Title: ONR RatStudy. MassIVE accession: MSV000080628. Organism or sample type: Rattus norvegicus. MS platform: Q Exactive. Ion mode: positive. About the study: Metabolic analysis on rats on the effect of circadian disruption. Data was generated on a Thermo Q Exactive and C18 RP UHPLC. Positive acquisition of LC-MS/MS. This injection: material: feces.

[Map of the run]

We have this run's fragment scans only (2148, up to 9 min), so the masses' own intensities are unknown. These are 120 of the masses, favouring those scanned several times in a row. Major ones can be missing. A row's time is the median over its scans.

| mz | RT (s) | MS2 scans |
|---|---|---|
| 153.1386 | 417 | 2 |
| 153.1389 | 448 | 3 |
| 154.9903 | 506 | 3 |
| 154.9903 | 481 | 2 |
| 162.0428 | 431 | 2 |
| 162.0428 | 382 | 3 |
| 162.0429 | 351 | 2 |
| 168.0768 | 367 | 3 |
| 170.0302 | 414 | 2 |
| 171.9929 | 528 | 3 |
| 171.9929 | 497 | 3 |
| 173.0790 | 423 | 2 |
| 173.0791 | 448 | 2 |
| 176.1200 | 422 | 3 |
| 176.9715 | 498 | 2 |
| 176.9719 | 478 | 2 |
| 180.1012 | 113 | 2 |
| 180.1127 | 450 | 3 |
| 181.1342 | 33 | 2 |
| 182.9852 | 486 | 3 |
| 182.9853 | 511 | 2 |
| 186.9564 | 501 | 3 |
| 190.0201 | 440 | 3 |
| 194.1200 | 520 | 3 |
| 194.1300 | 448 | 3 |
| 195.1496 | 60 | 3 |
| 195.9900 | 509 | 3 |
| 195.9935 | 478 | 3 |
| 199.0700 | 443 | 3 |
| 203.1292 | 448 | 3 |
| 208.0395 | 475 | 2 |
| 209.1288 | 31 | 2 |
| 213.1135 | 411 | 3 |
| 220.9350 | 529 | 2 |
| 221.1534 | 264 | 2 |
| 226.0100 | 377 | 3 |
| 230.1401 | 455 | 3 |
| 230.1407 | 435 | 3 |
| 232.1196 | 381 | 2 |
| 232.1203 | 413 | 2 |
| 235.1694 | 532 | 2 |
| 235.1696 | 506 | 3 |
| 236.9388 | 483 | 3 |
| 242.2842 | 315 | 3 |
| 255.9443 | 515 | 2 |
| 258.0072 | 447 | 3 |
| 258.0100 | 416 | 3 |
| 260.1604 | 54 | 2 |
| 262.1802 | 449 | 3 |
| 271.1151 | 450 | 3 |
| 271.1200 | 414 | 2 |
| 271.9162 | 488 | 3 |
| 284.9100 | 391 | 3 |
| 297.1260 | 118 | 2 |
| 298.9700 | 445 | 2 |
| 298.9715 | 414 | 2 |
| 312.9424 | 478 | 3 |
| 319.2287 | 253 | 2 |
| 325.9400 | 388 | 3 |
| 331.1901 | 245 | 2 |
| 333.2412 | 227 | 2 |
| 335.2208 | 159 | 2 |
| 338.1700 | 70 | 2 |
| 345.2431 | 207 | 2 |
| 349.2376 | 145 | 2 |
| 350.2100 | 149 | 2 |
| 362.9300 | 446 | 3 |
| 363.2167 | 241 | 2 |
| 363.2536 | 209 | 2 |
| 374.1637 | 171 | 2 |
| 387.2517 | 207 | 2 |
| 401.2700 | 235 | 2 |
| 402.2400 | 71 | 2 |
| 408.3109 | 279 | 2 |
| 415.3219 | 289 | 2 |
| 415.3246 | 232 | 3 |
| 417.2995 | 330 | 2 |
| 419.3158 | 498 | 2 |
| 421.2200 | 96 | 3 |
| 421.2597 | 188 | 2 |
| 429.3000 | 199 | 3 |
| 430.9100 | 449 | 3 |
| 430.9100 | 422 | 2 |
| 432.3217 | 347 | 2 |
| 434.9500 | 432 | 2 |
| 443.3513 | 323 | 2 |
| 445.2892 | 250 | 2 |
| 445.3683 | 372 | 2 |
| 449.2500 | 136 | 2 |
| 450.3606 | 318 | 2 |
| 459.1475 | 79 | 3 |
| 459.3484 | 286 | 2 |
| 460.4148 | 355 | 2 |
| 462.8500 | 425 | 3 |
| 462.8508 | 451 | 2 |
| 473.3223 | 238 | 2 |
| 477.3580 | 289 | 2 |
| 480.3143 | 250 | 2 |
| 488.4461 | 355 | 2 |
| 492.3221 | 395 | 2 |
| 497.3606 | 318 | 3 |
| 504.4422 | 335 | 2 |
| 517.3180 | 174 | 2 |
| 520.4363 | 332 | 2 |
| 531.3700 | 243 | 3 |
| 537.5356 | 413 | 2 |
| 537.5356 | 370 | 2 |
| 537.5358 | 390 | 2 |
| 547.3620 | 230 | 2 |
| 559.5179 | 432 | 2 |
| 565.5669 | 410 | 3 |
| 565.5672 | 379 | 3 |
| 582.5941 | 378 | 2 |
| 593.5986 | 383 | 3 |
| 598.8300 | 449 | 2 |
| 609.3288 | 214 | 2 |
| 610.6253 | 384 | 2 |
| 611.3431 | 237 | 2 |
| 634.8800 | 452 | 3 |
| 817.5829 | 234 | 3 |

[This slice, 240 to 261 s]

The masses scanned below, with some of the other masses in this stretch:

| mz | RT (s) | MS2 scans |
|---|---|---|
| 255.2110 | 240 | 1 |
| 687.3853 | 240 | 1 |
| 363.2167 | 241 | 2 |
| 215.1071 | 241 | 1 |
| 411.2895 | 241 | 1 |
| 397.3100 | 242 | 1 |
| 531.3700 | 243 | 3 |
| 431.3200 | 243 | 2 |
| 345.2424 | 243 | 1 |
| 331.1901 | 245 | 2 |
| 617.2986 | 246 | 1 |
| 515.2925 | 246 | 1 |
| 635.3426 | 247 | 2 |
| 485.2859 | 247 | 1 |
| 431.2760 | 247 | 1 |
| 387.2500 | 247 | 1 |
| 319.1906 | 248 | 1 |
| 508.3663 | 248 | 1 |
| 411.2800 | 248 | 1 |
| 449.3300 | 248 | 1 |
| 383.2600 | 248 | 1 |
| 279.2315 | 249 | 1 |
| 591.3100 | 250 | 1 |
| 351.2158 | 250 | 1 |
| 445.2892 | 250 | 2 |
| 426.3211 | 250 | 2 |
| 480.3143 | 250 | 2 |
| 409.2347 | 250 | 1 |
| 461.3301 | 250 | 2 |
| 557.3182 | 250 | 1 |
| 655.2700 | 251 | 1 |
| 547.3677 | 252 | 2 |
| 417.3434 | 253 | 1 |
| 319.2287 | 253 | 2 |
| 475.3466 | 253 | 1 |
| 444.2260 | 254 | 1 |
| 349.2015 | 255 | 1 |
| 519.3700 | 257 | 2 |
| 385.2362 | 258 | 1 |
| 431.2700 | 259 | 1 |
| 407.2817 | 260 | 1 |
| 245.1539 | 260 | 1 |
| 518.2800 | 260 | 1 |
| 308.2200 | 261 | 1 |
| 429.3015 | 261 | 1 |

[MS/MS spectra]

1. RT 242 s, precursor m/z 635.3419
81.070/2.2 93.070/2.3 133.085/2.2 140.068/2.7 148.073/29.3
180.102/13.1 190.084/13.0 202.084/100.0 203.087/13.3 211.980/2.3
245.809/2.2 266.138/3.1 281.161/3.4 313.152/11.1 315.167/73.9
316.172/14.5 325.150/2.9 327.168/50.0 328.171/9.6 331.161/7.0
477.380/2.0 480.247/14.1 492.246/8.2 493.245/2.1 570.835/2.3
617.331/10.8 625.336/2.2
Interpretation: Ion formula probably C33H48N4NaO7+. Confidence 0.69.
Peak formulas, by exact mass: 617.331 = C33H46N4NaO6+ (loss of H2O) | 492.246 = C26H35N3NaO5+ | 202.084 = C10H13NNaO2+ | 190.084 = C9H13NNaO2+ | 180.102 = C10H14NO2+ | 148.073 = C7H11NNaO+

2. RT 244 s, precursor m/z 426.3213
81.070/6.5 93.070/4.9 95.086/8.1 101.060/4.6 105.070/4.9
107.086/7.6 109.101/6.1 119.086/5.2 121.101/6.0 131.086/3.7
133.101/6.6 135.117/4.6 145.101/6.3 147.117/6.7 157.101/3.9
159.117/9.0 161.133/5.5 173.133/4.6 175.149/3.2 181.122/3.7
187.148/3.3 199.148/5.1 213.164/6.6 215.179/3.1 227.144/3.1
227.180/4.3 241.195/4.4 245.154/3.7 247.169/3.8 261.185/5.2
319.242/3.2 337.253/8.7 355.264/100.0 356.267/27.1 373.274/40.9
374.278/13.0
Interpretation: Level 2: cholic acid | C24H40O5 | [M+NH4]+ | CC(CCC(=O)O)C1CCC2C3C(O)CC4CC(O)CCC4(C)C3CC(O)C12C.
Peak formulas, by exact mass: 373.274 = C24H37O3+ (loss of 2 H2O + NH3) | 355.264 = C24H35O2+ | 337.253 = C24H33O+ | 227.180 = C17H23+ | 227.144 = C16H19O+ | 215.179 = C16H23+ | 213.164 = C16H21+ | 199.148 = C15H19+ | 187.148 = C14H19+ | 181.122 = C11H17O2+ | 175.149 = C13H19+ | 173.133 = C13H17+ | 161.133 = C12H17+ | 159.117 = C12H15+ | 147.117 = C11H15+ | 145.101 = C11H13+ | 135.117 = C10H15+ | 133.101 = C10H13+ | 131.086 = C10H11+ | 121.101 = C9H13+ | 119.086 = C9H11+ | 109.101 = C8H13+ | 107.086 = C8H11+ | 105.070 = C8H9+ | 101.060 = C5H9O2+ (piece *C(C)CCC(=O)O) | 95.086 = C7H11+ | 93.070 = C7H9+ | 81.070 = C6H9+

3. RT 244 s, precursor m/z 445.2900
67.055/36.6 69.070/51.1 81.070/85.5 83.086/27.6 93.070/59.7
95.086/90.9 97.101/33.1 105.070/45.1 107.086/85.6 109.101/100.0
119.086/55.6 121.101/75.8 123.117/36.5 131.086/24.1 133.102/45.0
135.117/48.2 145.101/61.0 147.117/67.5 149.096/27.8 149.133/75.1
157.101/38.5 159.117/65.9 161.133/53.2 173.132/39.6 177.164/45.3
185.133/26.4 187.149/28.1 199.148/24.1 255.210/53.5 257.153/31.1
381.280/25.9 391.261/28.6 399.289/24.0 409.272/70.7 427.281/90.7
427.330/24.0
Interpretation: Candidate ion formulas, none certain: C22H41N2O7+ 0.59. Top candidate: [M+H]+ of C22H40N2O7. Assuming C22H41N2O7+: fragment formulas: 427.281 C22H39N2O6+, 409.272 C22H37N2O5+, 391.261 C22H35N2O4+, 255.210 C19H27+, 199.148 C15H19+, 187.149 C14H19+, 185.133 C14H17+, 177.164 C13H21+, 173.132 C13H17+, 161.133 C12H17+, 159.117 C12H15+, 157.101 C12H13+, 149.133 C11H17+, 149.096 C10H13O+, 147.117 C11H15+, 145.101 C11H13+, 135.117 C10H15+, 133.102 C10H13+, 131.086 C10H11+, 123.117 C9H15+, 121.101 C9H13+, 119.086 C9H11+, 109.101 C8H13+, 107.086 C8H11+, 105.070 C8H9+, 97.101 C7H13+, 95.086 C7H11+, 93.070 C7H9+, 83.086 C6H11+, 81.070 C6H9+, 69.070 C5H9+, 67.055 C5H7+. Precursor loses H2O to 427.281.

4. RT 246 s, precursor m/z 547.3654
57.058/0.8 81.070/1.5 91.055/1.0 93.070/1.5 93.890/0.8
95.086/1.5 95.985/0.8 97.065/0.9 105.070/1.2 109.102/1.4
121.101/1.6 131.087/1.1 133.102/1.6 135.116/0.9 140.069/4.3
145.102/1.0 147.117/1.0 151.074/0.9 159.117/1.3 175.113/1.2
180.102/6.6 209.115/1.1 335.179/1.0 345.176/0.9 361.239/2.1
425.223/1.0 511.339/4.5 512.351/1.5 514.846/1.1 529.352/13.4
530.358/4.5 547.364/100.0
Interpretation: Ion formula probably C32H51O7+. Another ion of the same compound would help confirm this. Confidence 0.53.
Peak formulas, by exact mass: 547.364 = precursor | 529.352 = C32H49O6+ (loss of H2O) | 512.351 = C32H48O5+• | 511.339 = C32H47O5+ (loss of 2 H2O) | 361.239 = C22H33O4+ | 159.117 = C12H15+ | 147.117 = C11H15+ | 135.116 = C10H15+ | 133.102 = C10H13+ | 121.101 = C9H13+ | 109.102 = C8H13+ | 105.070 = C8H9+ | 97.065 = C6H9O+ | 95.086 = C7H11+ | 93.070 = C7H9+ | 91.055 = C7H7+ | 81.070 = C6H9+

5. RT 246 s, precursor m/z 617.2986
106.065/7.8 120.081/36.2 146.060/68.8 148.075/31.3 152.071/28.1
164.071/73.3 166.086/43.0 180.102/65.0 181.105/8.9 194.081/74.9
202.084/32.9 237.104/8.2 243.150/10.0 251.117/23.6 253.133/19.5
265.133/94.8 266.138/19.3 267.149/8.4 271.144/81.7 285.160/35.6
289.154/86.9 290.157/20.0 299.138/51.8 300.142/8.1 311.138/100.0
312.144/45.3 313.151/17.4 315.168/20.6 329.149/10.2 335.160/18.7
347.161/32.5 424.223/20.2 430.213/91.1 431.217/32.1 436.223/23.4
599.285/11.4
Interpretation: Ion formula probably C34H41N4O7+. Confidence 0.50.
Peak formulas, by exact mass: 599.285 = C34H39N4O6+ (loss of H2O) | 436.223 = C25H30N3O4+ | 430.213 = C26H28N3O3+ | 424.223 = C24H30N3O4+ | 347.161 = C18H23N2O5+ | 335.160 = C17H23N2O5+ | 329.149 = C18H21N2O4+ | 313.151 = C13H21N4O5+ | 311.138 = C18H19N2O3+ | 299.138 = C17H19N2O3+ | 289.154 = C16H21N2O3+ | 285.160 = C17H21N2O2+ | 271.144 = C16H19N2O2+ | 267.149 = C17H19N2O+ | 265.133 = C17H17N2O+ | 253.133 = C16H17N2O+ | 251.117 = C16H15N2O+ | 243.150 = C15H19N2O+ | 237.104 = C15H13N2O+ | 194.081 = C10H12NO3+ | 180.102 = C10H14NO2+ | 166.086 = C9H12NO2+ | 164.071 = C9H10NO2+ | 152.071 = C8H10NO2+ | 148.075 = C9H10NO+ | 146.060 = C9H8NO+ | 120.081 = C8H10N+ | 106.065 = C7H8N+

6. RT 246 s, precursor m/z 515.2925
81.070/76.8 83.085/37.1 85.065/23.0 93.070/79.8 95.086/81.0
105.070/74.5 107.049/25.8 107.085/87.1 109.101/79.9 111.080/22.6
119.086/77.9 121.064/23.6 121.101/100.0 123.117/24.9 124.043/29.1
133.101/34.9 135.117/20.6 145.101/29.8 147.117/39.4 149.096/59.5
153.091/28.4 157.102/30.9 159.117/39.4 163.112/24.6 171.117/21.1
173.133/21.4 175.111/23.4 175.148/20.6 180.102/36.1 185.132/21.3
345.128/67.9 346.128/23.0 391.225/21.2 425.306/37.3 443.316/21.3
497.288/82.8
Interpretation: Small ions: 173.133 C13H17+, 171.117 C13H15+, 163.112 C11H15O+, 159.117 C12H15+, 157.102 C12H13+, 147.117 C11H15+, 145.101 C11H13+, 135.117 C10H15+, 133.101 C10H13+, 123.117 C9H15+, 121.101 C9H13+, 119.086 C9H11+, 109.101 C8H13+, 107.085 C8H11+, 105.070 C8H9+, 95.086 C7H11+, 93.070 C7H9+, 83.085 C6H11+, 81.070 C6H9+.

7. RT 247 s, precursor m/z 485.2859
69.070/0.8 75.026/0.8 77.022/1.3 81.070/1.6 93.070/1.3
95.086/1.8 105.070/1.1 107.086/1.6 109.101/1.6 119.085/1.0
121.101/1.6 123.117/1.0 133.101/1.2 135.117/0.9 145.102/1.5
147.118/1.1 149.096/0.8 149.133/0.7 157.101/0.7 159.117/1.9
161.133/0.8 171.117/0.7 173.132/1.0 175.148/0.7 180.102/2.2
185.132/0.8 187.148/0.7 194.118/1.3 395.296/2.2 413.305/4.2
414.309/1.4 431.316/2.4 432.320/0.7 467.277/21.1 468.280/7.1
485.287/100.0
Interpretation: Ion C27H42NaO6+, likely [M+Na]+ of C27H42O6; structure open. This scan alone may not settle the call. Confidence 0.79.
Peak formulas, by exact mass: 485.287 = precursor | 467.277 = C27H40NaO5+ (loss of H2O) | 173.132 = C13H17+ | 159.117 = C12H15+ | 147.118 = C11H15+ | 145.102 = C11H13+ | 135.117 = C10H15+ | 133.101 = C10H13+ | 123.117 = C9H15+ | 121.101 = C9H13+ | 119.085 = C9H11+ | 109.101 = C8H13+ | 107.086 = C8H11+ | 105.070 = C8H9+ | 95.086 = C7H11+ | 93.070 = C7H9+ | 81.070 = C6H9+ | 77.022 = C2H5O3+

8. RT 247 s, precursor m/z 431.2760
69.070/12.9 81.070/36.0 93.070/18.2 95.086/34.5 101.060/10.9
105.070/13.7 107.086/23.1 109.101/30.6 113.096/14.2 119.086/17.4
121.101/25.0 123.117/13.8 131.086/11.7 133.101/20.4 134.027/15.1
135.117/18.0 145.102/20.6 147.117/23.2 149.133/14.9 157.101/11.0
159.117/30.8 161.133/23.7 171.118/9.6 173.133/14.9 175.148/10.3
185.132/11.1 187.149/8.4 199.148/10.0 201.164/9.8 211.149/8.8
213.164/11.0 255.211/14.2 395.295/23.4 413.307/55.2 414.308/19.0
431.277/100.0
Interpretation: Comes out with scan 2, and together they fit one molecule, C24H40O5, as [M+NH4]+ there and [M+Na]+ here. The ion is then C24H40NaO5+.
Peak formulas, by exact mass: 431.277 = precursor | 255.211 = C19H27+ | 213.164 = C16H21+ | 211.149 = C16H19+ | 201.164 = C15H21+ | 199.148 = C15H19+ | 187.149 = C14H19+ | 185.132 = C14H17+ | 175.148 = C13H19+ | 173.133 = C13H17+ | 171.118 = C13H15+ | 161.133 = C12H17+ | 159.117 = C12H15+ | 157.101 = C12H13+ | 149.133 = C11H17+ | 147.117 = C11H15+ | 145.102 = C11H13+ | 135.117 = C10H15+ | 133.101 = C10H13+ | 131.086 = C10H11+ | 123.117 = C9H15+ | 121.101 = C9H13+ | 119.086 = C9H11+ | 113.096 = C7H13O+ | 109.101 = C8H13+ | 107.086 = C8H11+ | 105.070 = C8H9+ | 101.060 = C5H9O2+ | 95.086 = C7H11+ | 93.070 = C7H9+ | 81.070 = C6H9+ | 69.070 = C5H9+

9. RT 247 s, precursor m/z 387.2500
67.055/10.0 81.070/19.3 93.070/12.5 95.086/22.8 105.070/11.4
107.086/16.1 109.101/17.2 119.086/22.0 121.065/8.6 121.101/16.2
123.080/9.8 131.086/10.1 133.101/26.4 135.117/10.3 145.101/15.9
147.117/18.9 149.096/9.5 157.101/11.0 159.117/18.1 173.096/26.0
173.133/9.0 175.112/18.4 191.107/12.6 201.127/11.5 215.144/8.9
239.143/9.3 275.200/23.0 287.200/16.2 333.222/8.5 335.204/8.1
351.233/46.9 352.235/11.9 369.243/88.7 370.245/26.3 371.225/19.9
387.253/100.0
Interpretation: Ion C24H35O4+, likely [M+H]+ of C24H34O4; structure open. Confidence 0.85. Class: Steroids and steroid derivatives.
Peak formulas, by exact mass: 387.253 = precursor | 369.243 = C24H33O3+ (loss of H2O) | 351.233 = C24H31O2+ (loss of 2 H2O) | 333.222 = C24H29O+ (loss of 3 H2O) | 287.200 = C19H27O2+ | 275.200 = C18H27O2+ | 239.143 = C17H19O+ | 215.144 = C15H19O+ | 201.127 = C14H17O+ | 191.107 = C12H15O2+ | 175.112 = C12H15O+ | 173.133 = C13H17+ | 173.096 = C12H13O+ | 159.117 = C12H15+ | 157.101 = C12H13+ | 149.096 = C10H13O+ | 147.117 = C11H15+ | 145.101 = C11H13+ | 135.117 = C10H15+ | 133.101 = C10H13+ | 131.086 = C10H11+ | 123.080 = C8H11O+ | 121.101 = C9H13+ | 121.065 = C8H9O+ | 119.086 = C9H11+ | 109.101 = C8H13+ | 107.086 = C8H11+ | 105.070 = C8H9+ | 95.086 = C7H11+ | 93.070 = C7H9+ | 81.070 = C6H9+ | 67.055 = C5H7+

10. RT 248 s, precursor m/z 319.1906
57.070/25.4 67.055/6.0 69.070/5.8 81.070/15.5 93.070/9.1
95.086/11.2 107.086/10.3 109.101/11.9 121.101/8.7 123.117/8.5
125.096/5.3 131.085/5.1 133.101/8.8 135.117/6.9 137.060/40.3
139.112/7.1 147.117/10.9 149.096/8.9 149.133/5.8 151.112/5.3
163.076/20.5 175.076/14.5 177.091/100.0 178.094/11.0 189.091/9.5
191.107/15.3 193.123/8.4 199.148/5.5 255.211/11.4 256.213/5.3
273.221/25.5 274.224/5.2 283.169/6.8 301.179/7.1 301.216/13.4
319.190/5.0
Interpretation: Ion C19H27O4+, likely [M+H]+ of C19H26O4; structure open. Confidence 0.77.
Peak formulas, by exact mass: 319.190 = precursor | 301.179 = C19H25O3+ (loss of H2O) | 283.169 = C19H23O2+ (loss of 2 H2O) | 199.148 = C15H19+ | 193.123 = C12H17O2+ | 191.107 = C12H15O2+ | 189.091 = C12H13O2+ | 177.091 = C11H13O2+ | 175.076 = C11H11O2+ | 163.076 = C10H11O2+ | 151.112 = C10H15O+ | 149.133 = C11H17+ | 149.096 = C10H13O+ | 147.117 = C11H15+ | 139.112 = C9H15O+ | 137.060 = C8H9O2+ | 135.117 = C10H15+ | 133.101 = C10H13+ | 131.085 = C10H11+ | 125.096 = C8H13O+ | 123.117 = C9H15+ | 121.101 = C9H13+ | 109.101 = C8H13+ | 107.086 = C8H11+ | 95.086 = C7H11+ | 93.070 = C7H9+ | 81.070 = C6H9+ | 69.070 = C5H9+ | 67.055 = C5H7+ | 57.070 = C4H9+

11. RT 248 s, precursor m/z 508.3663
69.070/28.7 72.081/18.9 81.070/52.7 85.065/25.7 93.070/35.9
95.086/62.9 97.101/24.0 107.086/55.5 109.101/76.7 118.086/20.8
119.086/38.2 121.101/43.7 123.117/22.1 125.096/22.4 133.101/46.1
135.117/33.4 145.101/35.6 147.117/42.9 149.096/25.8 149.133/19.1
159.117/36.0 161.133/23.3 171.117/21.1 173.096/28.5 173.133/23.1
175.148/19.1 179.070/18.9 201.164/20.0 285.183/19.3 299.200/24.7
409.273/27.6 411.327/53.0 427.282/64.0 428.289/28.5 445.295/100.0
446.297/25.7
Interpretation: Ion formula probably C29H50NO6+. This scan alone may not settle the call. Confidence 0.68.
Peak formulas, by exact mass: 445.295 = C27H41O5+ | 411.327 = C28H43O2+ | 409.273 = C27H37O3+ | 201.164 = C15H21+ | 179.070 = C10H11O3+ | 175.148 = C13H19+ | 173.133 = C13H17+ | 173.096 = C12H13O+ | 171.117 = C13H15+ | 161.133 = C12H17+ | 159.117 = C12H15+ | 149.133 = C11H17+ | 149.096 = C10H13O+ | 147.117 = C11H15+ | 145.101 = C11H13+ | 135.117 = C10H15+ | 133.101 = C10H13+ | 125.096 = C8H13O+ | 123.117 = C9H15+ | 121.101 = C9H13+ | 119.086 = C9H11+ | 109.101 = C8H13+ | 107.086 = C8H11+ | 97.101 = C7H13+ | 95.086 = C7H11+ | 93.070 = C7H9+ | 85.065 = C5H9O+ | 81.070 = C6H9+ | 69.070 = C5H9+

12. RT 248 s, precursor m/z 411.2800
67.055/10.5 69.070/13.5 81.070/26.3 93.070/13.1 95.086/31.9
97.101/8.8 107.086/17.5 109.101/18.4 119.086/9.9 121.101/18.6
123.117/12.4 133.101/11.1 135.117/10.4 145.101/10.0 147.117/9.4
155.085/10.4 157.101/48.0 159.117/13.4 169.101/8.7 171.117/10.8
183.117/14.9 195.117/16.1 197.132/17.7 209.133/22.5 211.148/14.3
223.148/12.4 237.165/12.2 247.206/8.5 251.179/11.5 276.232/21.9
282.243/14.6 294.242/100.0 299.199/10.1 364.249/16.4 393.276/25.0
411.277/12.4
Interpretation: Small ions: 171.117 C13H15+, 169.101 C13H13+, 159.117 C12H15+, 157.101 C12H13+, 155.085 C12H11+, 147.117 C11H15+, 145.101 C11H13+, 135.117 C10H15+, 133.101 C10H13+, 123.117 C9H15+, 121.101 C9H13+, 119.086 C9H11+, 109.101 C8H13+, 107.086 C8H11+, 97.101 C7H13+, 95.086 C7H11+, 93.070 C7H9+, 81.070 C6H9+, 69.070 C5H9+, 67.055 C5H7+.

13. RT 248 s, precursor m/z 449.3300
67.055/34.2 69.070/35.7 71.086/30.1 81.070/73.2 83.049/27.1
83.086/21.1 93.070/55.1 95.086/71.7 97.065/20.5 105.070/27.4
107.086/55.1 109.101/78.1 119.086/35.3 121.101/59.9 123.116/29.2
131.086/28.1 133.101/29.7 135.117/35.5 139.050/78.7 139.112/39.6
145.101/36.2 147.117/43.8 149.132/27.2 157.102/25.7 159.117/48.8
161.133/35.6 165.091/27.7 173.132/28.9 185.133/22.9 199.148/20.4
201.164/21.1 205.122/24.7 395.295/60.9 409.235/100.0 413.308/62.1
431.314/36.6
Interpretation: Precursor loses 2 H2O to 413.308. Small ions: 173.132 C13H17+, 161.133 C12H17+, 159.117 C12H15+, 157.102 C12H13+, 149.132 C11H17+, 147.117 C11H15+, 145.101 C11H13+, 139.050 C6H7N2O2+, 135.117 C10H15+, 133.101 C10H13+, 131.086 C10H11+, 123.116 C9H15+, 121.101 C9H13+, 119.086 C9H11+, 109.101 C8H13+, 107.086 C8H11+, 105.070 C8H9+, 95.086 C7H11+, 93.070 C7H9+, 83.086 C6H11+, 81.070 C6H9+, 71.086 C5H11+, 69.070 C5H9+, 67.055 C5H7+.

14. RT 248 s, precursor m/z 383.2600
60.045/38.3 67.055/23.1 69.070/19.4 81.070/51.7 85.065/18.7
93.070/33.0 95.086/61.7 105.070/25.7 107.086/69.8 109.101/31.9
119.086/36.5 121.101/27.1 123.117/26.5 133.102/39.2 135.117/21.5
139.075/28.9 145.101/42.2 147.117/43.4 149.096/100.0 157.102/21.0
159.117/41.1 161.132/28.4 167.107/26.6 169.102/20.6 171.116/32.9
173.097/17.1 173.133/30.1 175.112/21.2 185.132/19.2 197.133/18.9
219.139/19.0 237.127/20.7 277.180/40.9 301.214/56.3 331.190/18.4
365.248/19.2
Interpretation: Ion formula probably C25H35O3+. Another ion of the same compound would help confirm this. Confidence 0.75.
Peak formulas, by exact mass: 365.248 = C25H33O2+ (loss of H2O) | 277.180 = C17H25O3+ | 237.127 = C17H17O+ | 219.139 = C14H19O2+ | 197.133 = C15H17+ | 185.132 = C14H17+ | 175.112 = C12H15O+ | 173.133 = C13H17+ | 173.097 = C12H13O+ | 171.116 = C13H15+ | 169.102 = C13H13+ | 167.107 = C10H15O2+ | 161.132 = C12H17+ | 159.117 = C12H15+ | 157.102 = C12H13+ | 149.096 = C10H13O+ | 147.117 = C11H15+ | 145.101 = C11H13+ | 139.075 = C8H11O2+ | 135.117 = C10H15+ | 133.102 = C10H13+ | 123.117 = C9H15+ | 121.101 = C9H13+ | 119.086 = C9H11+ | 109.101 = C8H13+ | 107.086 = C8H11+ | 105.070 = C8H9+ | 95.086 = C7H11+ | 93.070 = C7H9+ | 85.065 = C5H9O+ | 81.070 = C6H9+ | 69.070 = C5H9+ | 67.055 = C5H7+

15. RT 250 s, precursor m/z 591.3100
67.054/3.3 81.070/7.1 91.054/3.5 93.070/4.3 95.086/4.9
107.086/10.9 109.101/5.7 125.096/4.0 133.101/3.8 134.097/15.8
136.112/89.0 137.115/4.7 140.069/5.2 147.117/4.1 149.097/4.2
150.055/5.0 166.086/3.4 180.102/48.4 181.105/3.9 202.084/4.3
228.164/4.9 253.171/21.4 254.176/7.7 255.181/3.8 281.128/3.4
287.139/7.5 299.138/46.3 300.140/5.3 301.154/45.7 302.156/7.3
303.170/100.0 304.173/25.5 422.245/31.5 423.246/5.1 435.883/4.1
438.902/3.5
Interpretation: Small ions: 136.112 C9H14N+, 134.097 C9H12N+, 109.101 C8H13+, 107.086 C8H11+, 81.070 C6H9+.

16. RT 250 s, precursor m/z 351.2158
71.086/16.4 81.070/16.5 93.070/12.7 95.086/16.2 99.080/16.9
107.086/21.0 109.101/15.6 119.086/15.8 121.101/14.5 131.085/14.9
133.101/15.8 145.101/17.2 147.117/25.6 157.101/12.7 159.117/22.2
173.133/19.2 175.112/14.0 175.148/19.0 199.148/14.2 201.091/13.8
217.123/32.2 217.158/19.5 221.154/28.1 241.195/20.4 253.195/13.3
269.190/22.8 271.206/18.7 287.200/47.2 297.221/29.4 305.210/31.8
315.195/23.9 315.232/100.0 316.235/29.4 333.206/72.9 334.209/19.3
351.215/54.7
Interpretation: Ion C20H31O5+, likely [M+H]+ of C20H30O5; structure open. Confidence 0.77.
Peak formulas, by exact mass: 351.215 = precursor | 333.206 = C20H29O4+ (loss of H2O) | 315.195 = C20H27O3+ (loss of 2 H2O) | 305.210 = C19H29O3+ (loss of CH2O2) | 287.200 = C19H27O2+ (loss of CH2O2 + H2O) | 271.206 = C19H27O+ (loss of CH4O4) | 269.190 = C19H25O+ | 253.195 = C19H25+ | 241.195 = C18H25+ | 221.154 = C14H21O2+ | 217.158 = C15H21O+ | 217.123 = C14H17O2+ | 199.148 = C15H19+ | 175.148 = C13H19+ | 175.112 = C12H15O+ | 173.133 = C13H17+ | 159.117 = C12H15+ | 157.101 = C12H13+ | 147.117 = C11H15+ | 145.101 = C11H13+ | 133.101 = C10H13+ | 131.085 = C10H11+ | 121.101 = C9H13+ | 119.086 = C9H11+ | 109.101 = C8H13+ | 107.086 = C8H11+ | 99.080 = C6H11O+ | 95.086 = C7H11+ | 93.070 = C7H9+ | 81.070 = C6H9+ | 71.086 = C5H11+
Structure candidates for C20H30O5 [M+H]+, most likely first: 15-dehydro-prostaglandin I2, CCCCCC(=O)C=CC1C(O)CC2OC(=CCCCC(=O)O)CC21 48% | other 52%

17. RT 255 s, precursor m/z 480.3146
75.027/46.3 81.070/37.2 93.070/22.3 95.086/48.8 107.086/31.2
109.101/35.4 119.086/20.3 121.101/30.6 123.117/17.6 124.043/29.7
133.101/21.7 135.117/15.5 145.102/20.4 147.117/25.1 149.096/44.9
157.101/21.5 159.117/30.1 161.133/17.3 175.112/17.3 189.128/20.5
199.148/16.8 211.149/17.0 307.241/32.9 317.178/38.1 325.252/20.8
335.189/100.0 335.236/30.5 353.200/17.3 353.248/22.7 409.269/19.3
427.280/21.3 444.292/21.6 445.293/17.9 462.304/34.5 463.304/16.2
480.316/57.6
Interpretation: Ion formula probably C27H46NO4S+. Confidence 0.70.
Peak formulas, by exact mass: 480.316 = precursor | 462.304 = C27H44NO3S+ (loss of H2O) | 444.292 = C27H42NO2S+ (loss of 2 H2O) | 353.248 = C24H33O2+ | 353.200 = C19H31NO3S+• | 335.236 = C24H31O+ | 325.252 = C23H33O+ | 317.178 = C16H29O4S+ | 211.149 = C16H19+ | 199.148 = C15H19+ | 189.128 = C13H17O+ | 175.112 = C12H15O+ | 161.133 = C12H17+ | 159.117 = C12H15+ | 157.101 = C12H13+ | 149.096 = C10H13O+ | 147.117 = C11H15+ | 145.102 = C11H13+ | 135.117 = C10H15+ | 133.101 = C10H13+ | 124.043 = C3H10NO2S+ | 123.117 = C9H15+ | 121.101 = C9H13+ | 119.086 = C9H11+ | 109.101 = C8H13+ | 107.086 = C8H11+ | 95.086 = C7H11+ | 93.070 = C7H9+ | 81.070 = C6H9+ | 75.027 = C3H7S+
Structure candidates for C27H45NO4S [M+H]+, most likely first: CSCCNC(=O)CCC(C)C1CCC2C3C(=O)C(O)C4CC(O)CCC4(C)C3CCC12C (in silico) 10% | other 90%

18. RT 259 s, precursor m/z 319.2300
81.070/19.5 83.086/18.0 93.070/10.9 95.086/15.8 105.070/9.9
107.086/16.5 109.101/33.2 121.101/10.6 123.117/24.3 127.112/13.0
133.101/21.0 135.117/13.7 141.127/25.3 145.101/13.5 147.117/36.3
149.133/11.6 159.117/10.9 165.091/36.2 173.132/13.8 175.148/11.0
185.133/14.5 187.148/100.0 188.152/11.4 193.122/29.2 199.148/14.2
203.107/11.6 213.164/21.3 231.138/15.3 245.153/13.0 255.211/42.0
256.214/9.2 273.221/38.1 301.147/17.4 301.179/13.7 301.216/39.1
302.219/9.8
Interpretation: Small ions: 127.112 C8H15O+, 109.101 C8H13+, 107.086 C8H11+, 105.070 C8H9+, 95.086 C7H11+, 93.070 C7H9+, 83.086 C6H11+, 81.070 C6H9+.

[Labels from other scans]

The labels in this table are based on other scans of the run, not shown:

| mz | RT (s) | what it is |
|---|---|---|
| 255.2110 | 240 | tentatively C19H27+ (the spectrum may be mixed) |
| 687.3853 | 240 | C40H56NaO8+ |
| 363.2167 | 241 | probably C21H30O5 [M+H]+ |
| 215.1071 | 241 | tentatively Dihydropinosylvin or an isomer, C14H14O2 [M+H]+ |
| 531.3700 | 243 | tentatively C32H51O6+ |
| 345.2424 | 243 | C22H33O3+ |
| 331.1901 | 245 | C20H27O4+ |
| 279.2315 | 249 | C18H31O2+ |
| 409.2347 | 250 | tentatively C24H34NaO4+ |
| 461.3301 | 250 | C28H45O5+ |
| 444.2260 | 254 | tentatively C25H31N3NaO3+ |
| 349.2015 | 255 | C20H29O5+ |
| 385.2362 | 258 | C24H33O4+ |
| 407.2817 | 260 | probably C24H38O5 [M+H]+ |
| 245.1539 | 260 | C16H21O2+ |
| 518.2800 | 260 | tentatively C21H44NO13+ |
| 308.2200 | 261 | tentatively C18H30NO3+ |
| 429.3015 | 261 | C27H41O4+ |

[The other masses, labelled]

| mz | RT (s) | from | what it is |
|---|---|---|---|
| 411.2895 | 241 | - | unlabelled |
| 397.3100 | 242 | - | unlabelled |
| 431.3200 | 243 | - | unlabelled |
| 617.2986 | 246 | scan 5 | tentatively C34H41N4O7+ |
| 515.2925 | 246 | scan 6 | unlabelled |
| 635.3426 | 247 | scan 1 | tentatively C33H48N4NaO7+ |
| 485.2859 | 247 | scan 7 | probably C27H42O6 [M+Na]+ |
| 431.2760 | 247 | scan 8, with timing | probably [M+Na]+ of the molecule that gives 426.3211 (putatively cholic acid) |
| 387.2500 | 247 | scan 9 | probably C24H34O4 [M+H]+ |
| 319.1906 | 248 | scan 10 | probably C19H26O4 [M+H]+ |
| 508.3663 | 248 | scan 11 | tentatively C29H50NO6+ |
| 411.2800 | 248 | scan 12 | unlabelled |
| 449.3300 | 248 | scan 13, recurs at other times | unlabelled (perhaps background, or a peak's tail) |
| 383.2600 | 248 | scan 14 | tentatively C25H35O3+ |
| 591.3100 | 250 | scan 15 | unlabelled |
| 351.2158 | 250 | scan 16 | probably C20H30O5 [M+H]+ |
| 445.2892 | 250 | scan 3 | unlabelled |
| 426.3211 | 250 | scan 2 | putatively cholic acid, C24H40O5 [M+NH4]+ |
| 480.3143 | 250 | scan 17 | tentatively C27H46NO4S+ |
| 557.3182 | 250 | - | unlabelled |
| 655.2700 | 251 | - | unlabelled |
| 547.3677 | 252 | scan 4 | tentatively C32H51O7+ |
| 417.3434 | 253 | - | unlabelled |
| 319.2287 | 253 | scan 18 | unlabelled |
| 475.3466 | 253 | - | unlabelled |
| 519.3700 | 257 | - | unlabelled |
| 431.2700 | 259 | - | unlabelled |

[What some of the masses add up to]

- At 250 s, 2 masses probably come from one molecule, putatively cholic acid (C24H40O5): 426.3211 [M+NH4]+ and 431.2760 [M+Na]+.